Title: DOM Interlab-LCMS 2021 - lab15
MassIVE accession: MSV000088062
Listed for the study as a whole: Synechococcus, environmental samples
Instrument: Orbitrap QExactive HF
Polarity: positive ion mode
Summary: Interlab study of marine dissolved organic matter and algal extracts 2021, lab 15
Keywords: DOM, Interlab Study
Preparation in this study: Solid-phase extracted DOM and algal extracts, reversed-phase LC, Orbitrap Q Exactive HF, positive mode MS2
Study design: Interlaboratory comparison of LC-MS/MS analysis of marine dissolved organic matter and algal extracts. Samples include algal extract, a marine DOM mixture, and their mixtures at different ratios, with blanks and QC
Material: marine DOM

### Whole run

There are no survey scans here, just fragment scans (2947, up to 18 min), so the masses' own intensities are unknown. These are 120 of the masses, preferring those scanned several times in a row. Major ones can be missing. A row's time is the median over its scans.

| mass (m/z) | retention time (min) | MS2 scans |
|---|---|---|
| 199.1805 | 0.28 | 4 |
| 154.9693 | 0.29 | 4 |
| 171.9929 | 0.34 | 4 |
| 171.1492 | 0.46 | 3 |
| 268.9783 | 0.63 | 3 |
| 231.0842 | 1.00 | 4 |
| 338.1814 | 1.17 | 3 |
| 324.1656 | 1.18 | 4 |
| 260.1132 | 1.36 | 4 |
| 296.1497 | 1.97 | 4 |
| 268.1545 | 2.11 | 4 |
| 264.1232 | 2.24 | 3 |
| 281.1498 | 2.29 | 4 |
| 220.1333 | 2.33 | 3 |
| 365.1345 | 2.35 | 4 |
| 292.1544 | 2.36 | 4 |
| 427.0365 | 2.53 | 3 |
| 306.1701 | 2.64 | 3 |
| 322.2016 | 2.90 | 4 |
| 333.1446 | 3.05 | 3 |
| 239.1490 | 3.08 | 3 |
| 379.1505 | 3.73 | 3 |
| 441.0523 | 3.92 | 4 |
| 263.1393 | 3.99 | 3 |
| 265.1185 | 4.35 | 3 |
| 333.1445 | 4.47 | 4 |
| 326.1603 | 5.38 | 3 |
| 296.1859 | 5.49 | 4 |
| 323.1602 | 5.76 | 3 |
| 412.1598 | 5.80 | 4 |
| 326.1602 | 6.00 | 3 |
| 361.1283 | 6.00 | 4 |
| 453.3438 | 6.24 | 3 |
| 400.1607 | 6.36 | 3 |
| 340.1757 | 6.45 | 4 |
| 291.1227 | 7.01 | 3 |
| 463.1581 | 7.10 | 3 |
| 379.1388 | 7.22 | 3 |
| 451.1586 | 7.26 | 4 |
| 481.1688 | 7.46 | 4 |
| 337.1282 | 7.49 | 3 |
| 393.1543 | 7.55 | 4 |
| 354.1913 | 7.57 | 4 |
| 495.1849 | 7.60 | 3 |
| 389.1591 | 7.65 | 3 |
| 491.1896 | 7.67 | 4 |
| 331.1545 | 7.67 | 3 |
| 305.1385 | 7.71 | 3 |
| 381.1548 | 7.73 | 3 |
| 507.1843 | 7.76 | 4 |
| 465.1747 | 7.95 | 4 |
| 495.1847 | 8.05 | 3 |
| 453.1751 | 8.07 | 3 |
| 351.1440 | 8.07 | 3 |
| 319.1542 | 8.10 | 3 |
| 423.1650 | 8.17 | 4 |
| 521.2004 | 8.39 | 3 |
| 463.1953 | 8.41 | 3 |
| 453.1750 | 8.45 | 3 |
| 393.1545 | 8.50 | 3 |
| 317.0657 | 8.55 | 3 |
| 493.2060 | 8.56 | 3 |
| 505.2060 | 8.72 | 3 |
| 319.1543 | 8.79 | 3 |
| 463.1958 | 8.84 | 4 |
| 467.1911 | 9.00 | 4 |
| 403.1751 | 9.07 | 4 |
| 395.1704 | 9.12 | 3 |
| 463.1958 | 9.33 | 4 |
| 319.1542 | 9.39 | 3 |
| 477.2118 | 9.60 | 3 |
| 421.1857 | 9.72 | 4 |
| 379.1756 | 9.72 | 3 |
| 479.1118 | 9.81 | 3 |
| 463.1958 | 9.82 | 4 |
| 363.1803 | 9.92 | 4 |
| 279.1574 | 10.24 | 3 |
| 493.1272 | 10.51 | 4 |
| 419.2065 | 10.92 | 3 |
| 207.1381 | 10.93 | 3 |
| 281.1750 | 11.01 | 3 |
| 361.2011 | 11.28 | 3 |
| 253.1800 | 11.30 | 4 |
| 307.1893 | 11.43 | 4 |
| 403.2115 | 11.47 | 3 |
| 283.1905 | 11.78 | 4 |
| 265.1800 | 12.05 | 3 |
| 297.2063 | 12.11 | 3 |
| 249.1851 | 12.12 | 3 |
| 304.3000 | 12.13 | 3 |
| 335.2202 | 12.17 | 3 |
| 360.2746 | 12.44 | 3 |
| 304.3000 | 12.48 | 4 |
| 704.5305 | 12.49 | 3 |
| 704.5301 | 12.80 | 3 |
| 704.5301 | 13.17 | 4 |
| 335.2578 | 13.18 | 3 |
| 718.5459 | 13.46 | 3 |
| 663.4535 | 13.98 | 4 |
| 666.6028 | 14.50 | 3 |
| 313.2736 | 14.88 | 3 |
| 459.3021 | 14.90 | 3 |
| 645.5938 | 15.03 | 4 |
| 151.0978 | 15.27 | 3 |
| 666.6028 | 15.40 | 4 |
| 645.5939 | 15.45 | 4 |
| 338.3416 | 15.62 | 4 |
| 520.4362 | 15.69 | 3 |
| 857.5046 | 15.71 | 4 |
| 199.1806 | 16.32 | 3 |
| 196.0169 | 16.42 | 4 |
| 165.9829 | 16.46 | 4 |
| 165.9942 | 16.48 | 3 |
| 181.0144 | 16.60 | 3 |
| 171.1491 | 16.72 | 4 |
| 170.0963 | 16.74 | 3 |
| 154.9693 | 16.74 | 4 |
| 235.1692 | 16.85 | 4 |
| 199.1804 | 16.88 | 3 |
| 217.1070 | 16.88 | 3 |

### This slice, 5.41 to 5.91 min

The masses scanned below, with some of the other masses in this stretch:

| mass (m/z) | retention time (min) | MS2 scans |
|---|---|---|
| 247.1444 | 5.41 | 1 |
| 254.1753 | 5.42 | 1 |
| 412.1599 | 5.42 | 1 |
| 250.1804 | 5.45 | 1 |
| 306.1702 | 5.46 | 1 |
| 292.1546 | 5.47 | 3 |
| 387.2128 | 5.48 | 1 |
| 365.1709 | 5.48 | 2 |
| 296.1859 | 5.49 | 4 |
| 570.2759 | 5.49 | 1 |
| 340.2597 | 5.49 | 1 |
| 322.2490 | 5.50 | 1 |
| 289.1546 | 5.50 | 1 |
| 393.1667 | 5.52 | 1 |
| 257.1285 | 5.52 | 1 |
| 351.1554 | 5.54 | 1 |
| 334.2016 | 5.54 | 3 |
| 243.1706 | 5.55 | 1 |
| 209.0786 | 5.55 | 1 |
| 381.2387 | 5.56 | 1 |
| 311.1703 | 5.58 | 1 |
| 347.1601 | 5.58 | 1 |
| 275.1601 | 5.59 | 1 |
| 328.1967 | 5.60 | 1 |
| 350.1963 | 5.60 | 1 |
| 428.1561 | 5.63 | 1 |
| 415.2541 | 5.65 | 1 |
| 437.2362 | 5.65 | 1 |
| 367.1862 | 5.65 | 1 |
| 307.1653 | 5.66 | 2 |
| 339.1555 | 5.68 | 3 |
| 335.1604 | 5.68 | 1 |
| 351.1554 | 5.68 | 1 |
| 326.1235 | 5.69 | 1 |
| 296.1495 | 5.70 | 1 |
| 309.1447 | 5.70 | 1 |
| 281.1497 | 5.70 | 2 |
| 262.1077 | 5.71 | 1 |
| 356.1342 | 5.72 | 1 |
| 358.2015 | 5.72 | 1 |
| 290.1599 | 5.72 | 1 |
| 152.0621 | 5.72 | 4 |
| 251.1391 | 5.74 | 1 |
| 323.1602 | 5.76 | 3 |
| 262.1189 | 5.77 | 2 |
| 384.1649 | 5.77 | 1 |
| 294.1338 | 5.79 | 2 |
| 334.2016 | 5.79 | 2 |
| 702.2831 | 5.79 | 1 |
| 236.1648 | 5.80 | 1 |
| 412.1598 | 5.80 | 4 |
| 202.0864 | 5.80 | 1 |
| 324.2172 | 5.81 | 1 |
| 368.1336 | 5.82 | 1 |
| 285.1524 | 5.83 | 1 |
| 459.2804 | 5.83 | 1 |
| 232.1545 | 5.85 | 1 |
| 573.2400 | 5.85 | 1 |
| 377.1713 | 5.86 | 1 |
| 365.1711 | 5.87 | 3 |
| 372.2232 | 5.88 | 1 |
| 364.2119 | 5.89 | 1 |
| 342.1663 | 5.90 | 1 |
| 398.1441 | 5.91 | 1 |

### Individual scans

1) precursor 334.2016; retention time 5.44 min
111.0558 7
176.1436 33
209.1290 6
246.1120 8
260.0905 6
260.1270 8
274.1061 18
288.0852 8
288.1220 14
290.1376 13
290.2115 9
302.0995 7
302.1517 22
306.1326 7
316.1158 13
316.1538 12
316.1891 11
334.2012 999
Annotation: Ion formula probably C19H28NO4+. This scan alone may not settle the call.

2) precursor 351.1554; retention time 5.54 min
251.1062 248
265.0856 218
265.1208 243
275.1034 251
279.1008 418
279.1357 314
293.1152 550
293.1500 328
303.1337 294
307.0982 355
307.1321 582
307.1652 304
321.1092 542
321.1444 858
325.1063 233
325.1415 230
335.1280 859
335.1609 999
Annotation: The ion is C17H23N2O6+. This scan alone may not settle the call.

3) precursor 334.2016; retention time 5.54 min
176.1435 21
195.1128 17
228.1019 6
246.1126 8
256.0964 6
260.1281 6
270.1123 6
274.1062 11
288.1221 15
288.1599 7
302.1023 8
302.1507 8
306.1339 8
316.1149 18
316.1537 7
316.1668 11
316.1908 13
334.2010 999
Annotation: Ion formula probably C19H28NO4+.

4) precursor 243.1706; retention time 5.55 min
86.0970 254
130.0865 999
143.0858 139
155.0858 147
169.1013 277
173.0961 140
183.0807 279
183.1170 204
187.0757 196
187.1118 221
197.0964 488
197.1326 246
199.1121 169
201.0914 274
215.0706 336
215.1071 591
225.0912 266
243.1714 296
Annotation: Ion formula probably C12H23N2O3+. This scan alone may not settle the call.

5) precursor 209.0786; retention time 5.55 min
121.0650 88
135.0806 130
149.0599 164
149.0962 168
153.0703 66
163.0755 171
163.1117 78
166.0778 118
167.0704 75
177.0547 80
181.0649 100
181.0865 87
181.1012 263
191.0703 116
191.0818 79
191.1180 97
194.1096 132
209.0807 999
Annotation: Not annotated.

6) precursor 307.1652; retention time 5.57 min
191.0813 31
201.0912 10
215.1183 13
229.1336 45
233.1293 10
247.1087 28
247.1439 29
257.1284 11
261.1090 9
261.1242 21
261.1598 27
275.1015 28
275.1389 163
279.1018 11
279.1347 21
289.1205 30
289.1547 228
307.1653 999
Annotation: Ion C16H23N2O4+, likely [M+H]+ of C16H22N2O4; structure open. (p = 0.88).
Peak formulas, by exact mass:
  191.0813: C10H11N2O2+
  201.0912: C13H13O2+
  215.1183: C13H15N2O+
  229.1336: C14H17N2O+
  233.1293: C13H17N2O2+
  247.1087: C13H15N2O3+
  257.1284: C15H17N2O2+
  261.1242: C14H17N2O3+
  261.1598: C15H21N2O2+
  279.1347: C14H19N2O4+
  289.1547: C16H21N2O3+
  307.1653: C16H23N2O4+ precursor

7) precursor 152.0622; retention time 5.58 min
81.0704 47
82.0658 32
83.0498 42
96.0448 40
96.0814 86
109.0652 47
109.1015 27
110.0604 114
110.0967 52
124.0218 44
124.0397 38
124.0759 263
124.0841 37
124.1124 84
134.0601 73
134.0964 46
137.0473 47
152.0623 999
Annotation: No annotation.

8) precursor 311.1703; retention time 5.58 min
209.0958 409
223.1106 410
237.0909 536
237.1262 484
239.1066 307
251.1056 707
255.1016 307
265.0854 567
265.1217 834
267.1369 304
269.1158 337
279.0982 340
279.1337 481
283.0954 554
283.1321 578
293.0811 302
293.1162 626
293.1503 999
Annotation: Ion formula probably C13H27O8+. This spectrum alone may not be enough to confirm it.

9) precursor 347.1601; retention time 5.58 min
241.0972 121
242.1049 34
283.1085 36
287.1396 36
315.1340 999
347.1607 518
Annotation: [M+H]+ of C18H22N2O5; a weak lead is COc1cc(-c2nc3c(n2O)C(=O)CC(C)(C)C3)cc(OC)c1OC or something close to it. (p = 0.52).
Peak formulas, by exact mass:
  241.0972: C14H13N2O2+
  315.1340: C17H19N2O4+
  347.1607: C18H23N2O5+ precursor

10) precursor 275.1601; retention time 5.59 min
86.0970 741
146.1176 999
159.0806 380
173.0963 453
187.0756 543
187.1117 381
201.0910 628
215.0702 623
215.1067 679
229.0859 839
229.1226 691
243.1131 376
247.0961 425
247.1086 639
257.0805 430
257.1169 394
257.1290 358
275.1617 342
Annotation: Ion formula probably C12H23N2O5+.

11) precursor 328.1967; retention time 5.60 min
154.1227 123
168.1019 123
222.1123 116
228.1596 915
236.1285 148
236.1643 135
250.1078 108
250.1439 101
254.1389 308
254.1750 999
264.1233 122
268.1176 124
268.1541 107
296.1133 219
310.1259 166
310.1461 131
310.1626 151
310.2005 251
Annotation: No annotation.

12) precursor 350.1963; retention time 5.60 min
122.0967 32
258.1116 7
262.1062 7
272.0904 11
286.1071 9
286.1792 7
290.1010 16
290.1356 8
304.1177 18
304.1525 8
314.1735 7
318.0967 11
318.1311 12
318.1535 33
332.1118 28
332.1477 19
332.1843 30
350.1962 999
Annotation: Ion formula probably C19H28NO5+. This scan alone may not settle the call.

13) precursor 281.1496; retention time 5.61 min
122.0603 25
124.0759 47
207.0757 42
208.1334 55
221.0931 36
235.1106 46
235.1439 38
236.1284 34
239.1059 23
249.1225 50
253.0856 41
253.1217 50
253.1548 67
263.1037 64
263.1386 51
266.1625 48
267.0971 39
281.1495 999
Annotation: Ion formula probably C14H21N2O4+.

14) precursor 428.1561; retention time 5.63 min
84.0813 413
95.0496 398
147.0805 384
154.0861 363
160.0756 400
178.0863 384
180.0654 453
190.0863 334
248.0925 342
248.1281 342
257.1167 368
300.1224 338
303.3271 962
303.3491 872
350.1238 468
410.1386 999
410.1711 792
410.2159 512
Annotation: Mass differences fit C6H12O6 to 248.0925. By mass alone: 95.0496 C6H7O+, 84.0813 C5H10N+.

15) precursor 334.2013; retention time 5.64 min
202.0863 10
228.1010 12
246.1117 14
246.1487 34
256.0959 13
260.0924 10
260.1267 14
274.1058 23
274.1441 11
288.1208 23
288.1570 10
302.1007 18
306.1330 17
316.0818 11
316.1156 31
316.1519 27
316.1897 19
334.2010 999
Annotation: Ion formula probably C19H28NO4+.

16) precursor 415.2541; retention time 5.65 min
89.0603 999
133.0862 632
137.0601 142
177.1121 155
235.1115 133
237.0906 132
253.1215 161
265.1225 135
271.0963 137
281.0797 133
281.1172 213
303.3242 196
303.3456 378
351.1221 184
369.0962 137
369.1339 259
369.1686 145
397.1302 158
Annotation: By mass alone: 133.0862 C6H13O3+, 89.0603 C4H9O2+.

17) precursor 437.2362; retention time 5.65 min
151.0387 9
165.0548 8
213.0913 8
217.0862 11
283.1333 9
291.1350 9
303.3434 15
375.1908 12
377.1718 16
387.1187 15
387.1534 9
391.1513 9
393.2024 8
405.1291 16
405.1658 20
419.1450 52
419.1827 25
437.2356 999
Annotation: No annotation.

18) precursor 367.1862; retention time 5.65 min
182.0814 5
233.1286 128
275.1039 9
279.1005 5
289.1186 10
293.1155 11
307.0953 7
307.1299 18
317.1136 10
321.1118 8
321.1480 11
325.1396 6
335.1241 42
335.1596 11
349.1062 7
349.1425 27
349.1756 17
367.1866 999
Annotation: Ion formula probably C18H27N2O6+. (p = 0.80).
Peak formulas, by exact mass:
  233.1286: C13H17N2O2+
  289.1186: C15H17N2O4+
  293.1155: C14H17N2O5+
  307.1299: C15H19N2O5+
  325.1396: C15H21N2O6+
  367.1866: C18H27N2O6+ precursor

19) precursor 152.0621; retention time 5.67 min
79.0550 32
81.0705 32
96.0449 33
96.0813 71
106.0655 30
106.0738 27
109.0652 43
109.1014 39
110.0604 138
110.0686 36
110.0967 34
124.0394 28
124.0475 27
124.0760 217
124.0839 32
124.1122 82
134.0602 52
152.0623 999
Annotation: Unknown.

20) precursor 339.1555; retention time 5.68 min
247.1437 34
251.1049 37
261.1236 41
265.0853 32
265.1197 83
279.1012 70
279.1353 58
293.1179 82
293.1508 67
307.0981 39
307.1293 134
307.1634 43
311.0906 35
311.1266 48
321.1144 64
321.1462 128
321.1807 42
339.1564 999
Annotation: Ion formula probably C16H23N2O6+. This ion alone may not settle the call.

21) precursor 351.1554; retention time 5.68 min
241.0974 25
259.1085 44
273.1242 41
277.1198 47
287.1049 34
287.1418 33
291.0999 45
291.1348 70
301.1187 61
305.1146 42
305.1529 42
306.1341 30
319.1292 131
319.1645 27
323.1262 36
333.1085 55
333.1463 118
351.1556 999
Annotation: Ion formula probably C17H23N2O6+. (p = 0.75).
Peak formulas, by exact mass:
  241.0974: C14H13N2O2+
  259.1085: C14H15N2O3+
  273.1242: C15H17N2O3+
  277.1198: C14H17N2O4+
  287.1049: C15H15N2O4+
  291.1348: C15H19N2O4+
  301.1187: C16H17N2O4+
  305.1146: C15H17N2O5+
  306.1341: C16H20NO5+
  319.1292: C16H19N2O5+
  323.1262: C15H19N2O6+
  333.1463: C17H21N2O5+
  351.1556: C17H23N2O6+ precursor

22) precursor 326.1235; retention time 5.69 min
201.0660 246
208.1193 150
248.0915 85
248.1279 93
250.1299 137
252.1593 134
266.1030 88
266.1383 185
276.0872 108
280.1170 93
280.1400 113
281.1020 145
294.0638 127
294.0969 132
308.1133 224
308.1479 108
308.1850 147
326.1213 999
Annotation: Mass differences fit H2O to 308.1133, CH3NO to 281.1020, C2H4O2 to 266.1030.

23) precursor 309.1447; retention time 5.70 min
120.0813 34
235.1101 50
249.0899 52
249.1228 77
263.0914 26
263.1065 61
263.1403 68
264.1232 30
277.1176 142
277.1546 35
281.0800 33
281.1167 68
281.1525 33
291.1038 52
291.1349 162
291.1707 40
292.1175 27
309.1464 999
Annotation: The ion is C15H21N2O5+. This scan alone may not settle the call.

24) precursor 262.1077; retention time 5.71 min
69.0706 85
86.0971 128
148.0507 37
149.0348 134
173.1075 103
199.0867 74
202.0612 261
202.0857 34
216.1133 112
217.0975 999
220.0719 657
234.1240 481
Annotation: Ion formula probably C14H16NO4+. Possibly formed in the source.

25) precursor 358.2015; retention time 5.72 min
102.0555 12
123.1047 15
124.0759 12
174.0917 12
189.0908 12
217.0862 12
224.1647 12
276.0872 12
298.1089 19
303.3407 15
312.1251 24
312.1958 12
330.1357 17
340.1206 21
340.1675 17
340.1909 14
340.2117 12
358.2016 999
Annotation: Ion formula probably C21H28NO4+. (p = 0.85).
Peak formulas, by exact mass:
  102.0555: C4H8NO2+
  124.0759: C7H10NO+
  174.0917: C11H12NO+
  189.0908: C12H13O2+
  217.0862: C13H13O3+
  224.1647: C13H22NO2+
  312.1958: C20H26NO2+
  340.1675: C21H24O4+•
  340.1909: C21H26NO3+
  358.2016: C21H28NO4+ precursor

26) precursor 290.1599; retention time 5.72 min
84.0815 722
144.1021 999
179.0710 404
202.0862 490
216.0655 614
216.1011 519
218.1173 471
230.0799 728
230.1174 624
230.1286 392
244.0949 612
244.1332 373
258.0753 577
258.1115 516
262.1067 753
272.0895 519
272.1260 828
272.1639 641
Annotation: Mass differences fit C6H10O4 to 144.1021. By mass alone: 144.1021 C7H14NO2+, 84.0815 C5H10N+.

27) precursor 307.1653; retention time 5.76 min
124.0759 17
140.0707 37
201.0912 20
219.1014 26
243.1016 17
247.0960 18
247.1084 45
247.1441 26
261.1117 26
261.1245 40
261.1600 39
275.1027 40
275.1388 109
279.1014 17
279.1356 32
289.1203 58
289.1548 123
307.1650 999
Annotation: Ion C16H23N2O4+, likely [M+H]+ of C16H22N2O4; structure open. (p = 0.86).
Peak formulas, by exact mass:
  124.0759: C7H10NO+
  140.0707: C7H10NO2+
  201.0912: C13H13O2+
  243.1016: C15H15O3+
  247.1084: C13H15N2O3+
  247.1441: C14H19N2O2+
  261.1245: C14H17N2O3+
  261.1600: C15H21N2O2+
  279.1356: C14H19N2O4+
  289.1548: C16H21N2O3+
  307.1650: C16H23N2O4+ precursor

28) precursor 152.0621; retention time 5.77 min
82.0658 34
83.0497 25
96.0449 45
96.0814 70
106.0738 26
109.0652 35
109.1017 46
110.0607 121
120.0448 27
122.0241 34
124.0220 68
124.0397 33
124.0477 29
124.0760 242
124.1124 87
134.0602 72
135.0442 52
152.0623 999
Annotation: No confident match or formula.

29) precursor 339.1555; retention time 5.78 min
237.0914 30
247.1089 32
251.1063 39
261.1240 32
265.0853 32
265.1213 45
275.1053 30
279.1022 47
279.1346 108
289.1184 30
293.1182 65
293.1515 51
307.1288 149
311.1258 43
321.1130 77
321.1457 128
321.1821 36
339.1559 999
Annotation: The ion is C16H23N2O6+. This ion alone may not settle the call.

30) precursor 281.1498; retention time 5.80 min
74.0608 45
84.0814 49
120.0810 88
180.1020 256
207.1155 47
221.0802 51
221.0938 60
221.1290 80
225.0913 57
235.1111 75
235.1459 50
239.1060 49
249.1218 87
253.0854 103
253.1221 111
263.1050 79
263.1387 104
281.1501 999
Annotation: Ion C14H21N2O4+, likely [M+H]+ of C14H20N2O4; structure open.

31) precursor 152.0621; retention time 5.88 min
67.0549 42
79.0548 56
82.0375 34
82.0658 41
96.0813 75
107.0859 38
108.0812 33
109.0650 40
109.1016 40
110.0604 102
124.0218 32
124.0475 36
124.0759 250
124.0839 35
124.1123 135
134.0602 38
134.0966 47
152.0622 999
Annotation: Not annotated.

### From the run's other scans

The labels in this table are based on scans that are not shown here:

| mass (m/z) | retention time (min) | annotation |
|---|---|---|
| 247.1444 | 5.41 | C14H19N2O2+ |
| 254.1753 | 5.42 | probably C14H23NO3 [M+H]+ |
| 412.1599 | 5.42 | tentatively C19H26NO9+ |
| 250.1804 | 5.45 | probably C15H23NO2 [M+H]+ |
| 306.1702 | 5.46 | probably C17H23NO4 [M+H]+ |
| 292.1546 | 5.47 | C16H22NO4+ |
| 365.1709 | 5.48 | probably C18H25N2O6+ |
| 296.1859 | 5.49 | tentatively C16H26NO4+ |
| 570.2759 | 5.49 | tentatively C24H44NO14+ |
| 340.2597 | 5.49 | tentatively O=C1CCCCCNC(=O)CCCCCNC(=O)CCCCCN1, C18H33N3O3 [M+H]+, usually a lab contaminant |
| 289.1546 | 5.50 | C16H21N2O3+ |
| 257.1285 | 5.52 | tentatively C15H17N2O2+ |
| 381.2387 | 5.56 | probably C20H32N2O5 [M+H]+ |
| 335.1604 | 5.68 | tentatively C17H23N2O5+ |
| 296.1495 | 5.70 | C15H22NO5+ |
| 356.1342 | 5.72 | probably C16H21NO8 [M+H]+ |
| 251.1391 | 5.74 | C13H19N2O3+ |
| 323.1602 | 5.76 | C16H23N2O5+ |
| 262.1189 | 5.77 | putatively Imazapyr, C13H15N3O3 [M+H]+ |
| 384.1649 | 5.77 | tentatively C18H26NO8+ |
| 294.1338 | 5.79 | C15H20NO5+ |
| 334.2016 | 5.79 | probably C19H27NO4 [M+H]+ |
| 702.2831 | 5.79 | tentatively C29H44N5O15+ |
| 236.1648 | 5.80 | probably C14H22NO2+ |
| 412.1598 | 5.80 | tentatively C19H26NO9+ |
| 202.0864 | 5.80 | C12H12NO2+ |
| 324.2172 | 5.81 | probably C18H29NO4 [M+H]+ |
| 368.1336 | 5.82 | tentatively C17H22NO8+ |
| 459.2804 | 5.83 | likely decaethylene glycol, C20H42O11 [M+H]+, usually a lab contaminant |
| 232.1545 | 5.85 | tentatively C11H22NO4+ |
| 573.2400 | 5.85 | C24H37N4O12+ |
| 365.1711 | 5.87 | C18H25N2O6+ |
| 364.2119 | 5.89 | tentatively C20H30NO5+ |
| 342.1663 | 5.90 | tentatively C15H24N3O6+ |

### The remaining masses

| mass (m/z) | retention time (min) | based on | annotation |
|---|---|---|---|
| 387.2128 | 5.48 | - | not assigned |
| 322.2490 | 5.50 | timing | probably [M+H-H2O]+ of the molecule that gives 340.2597 (tentatively O=C1CCCCCNC(=O)CCCCCNC(=O)CCCCCN1), usually a lab contaminant |
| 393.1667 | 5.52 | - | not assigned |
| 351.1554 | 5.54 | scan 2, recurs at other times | probably C17H23N2O6+ (perhaps background, or a peak's tail) |
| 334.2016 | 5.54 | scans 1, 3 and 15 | tentatively C19H28NO4+ |
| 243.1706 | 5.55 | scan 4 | tentatively C12H23N2O3+ |
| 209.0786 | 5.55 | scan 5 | not assigned |
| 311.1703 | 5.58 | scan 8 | tentatively C13H27O8+ |
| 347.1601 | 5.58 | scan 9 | tentatively COc1cc(-c2nc3c(n2O)C(=O)CC(C)(C)C3)cc(OC)c1OC or an isomer, C18H22N2O5 [M+H]+ |
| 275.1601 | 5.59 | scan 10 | tentatively C12H23N2O5+ |
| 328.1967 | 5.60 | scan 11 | not assigned |
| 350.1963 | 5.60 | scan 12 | tentatively C19H28NO5+ |
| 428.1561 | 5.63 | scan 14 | not assigned |
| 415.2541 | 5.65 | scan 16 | not assigned |
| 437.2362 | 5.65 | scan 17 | not assigned |
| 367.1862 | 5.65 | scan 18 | tentatively C18H27N2O6+ |
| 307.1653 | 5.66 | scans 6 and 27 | probably C16H22N2O4 [M+H]+ |
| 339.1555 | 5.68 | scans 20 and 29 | tentatively C16H23N2O6+ |
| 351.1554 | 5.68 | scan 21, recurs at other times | tentatively C17H23N2O6+ (perhaps background, or a peak's tail) |
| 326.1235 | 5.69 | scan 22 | not assigned |
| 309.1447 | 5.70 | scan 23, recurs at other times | probably C15H21N2O5+ (perhaps background, or a peak's tail) |
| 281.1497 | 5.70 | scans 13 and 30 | probably C14H20N2O4 [M+H]+ |
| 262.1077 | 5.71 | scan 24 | tentatively C14H16NO4+ |
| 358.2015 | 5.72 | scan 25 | tentatively C21H28NO4+ |
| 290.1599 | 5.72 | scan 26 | not assigned |
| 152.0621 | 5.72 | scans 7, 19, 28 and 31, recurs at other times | not assigned (perhaps background, or a peak's tail) |
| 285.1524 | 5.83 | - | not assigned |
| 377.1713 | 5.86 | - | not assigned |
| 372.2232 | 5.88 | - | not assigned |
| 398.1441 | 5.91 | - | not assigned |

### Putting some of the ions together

- At 5.49 min, 2 masses probably come from one molecule, tentatively O=C1CCCCCNC(=O)CCCCCNC(=O)CCCCCN1 (C18H33N3O3), usually a lab contaminant: 340.2597 [M+H]+ and 322.2490 [M+H-H2O]+.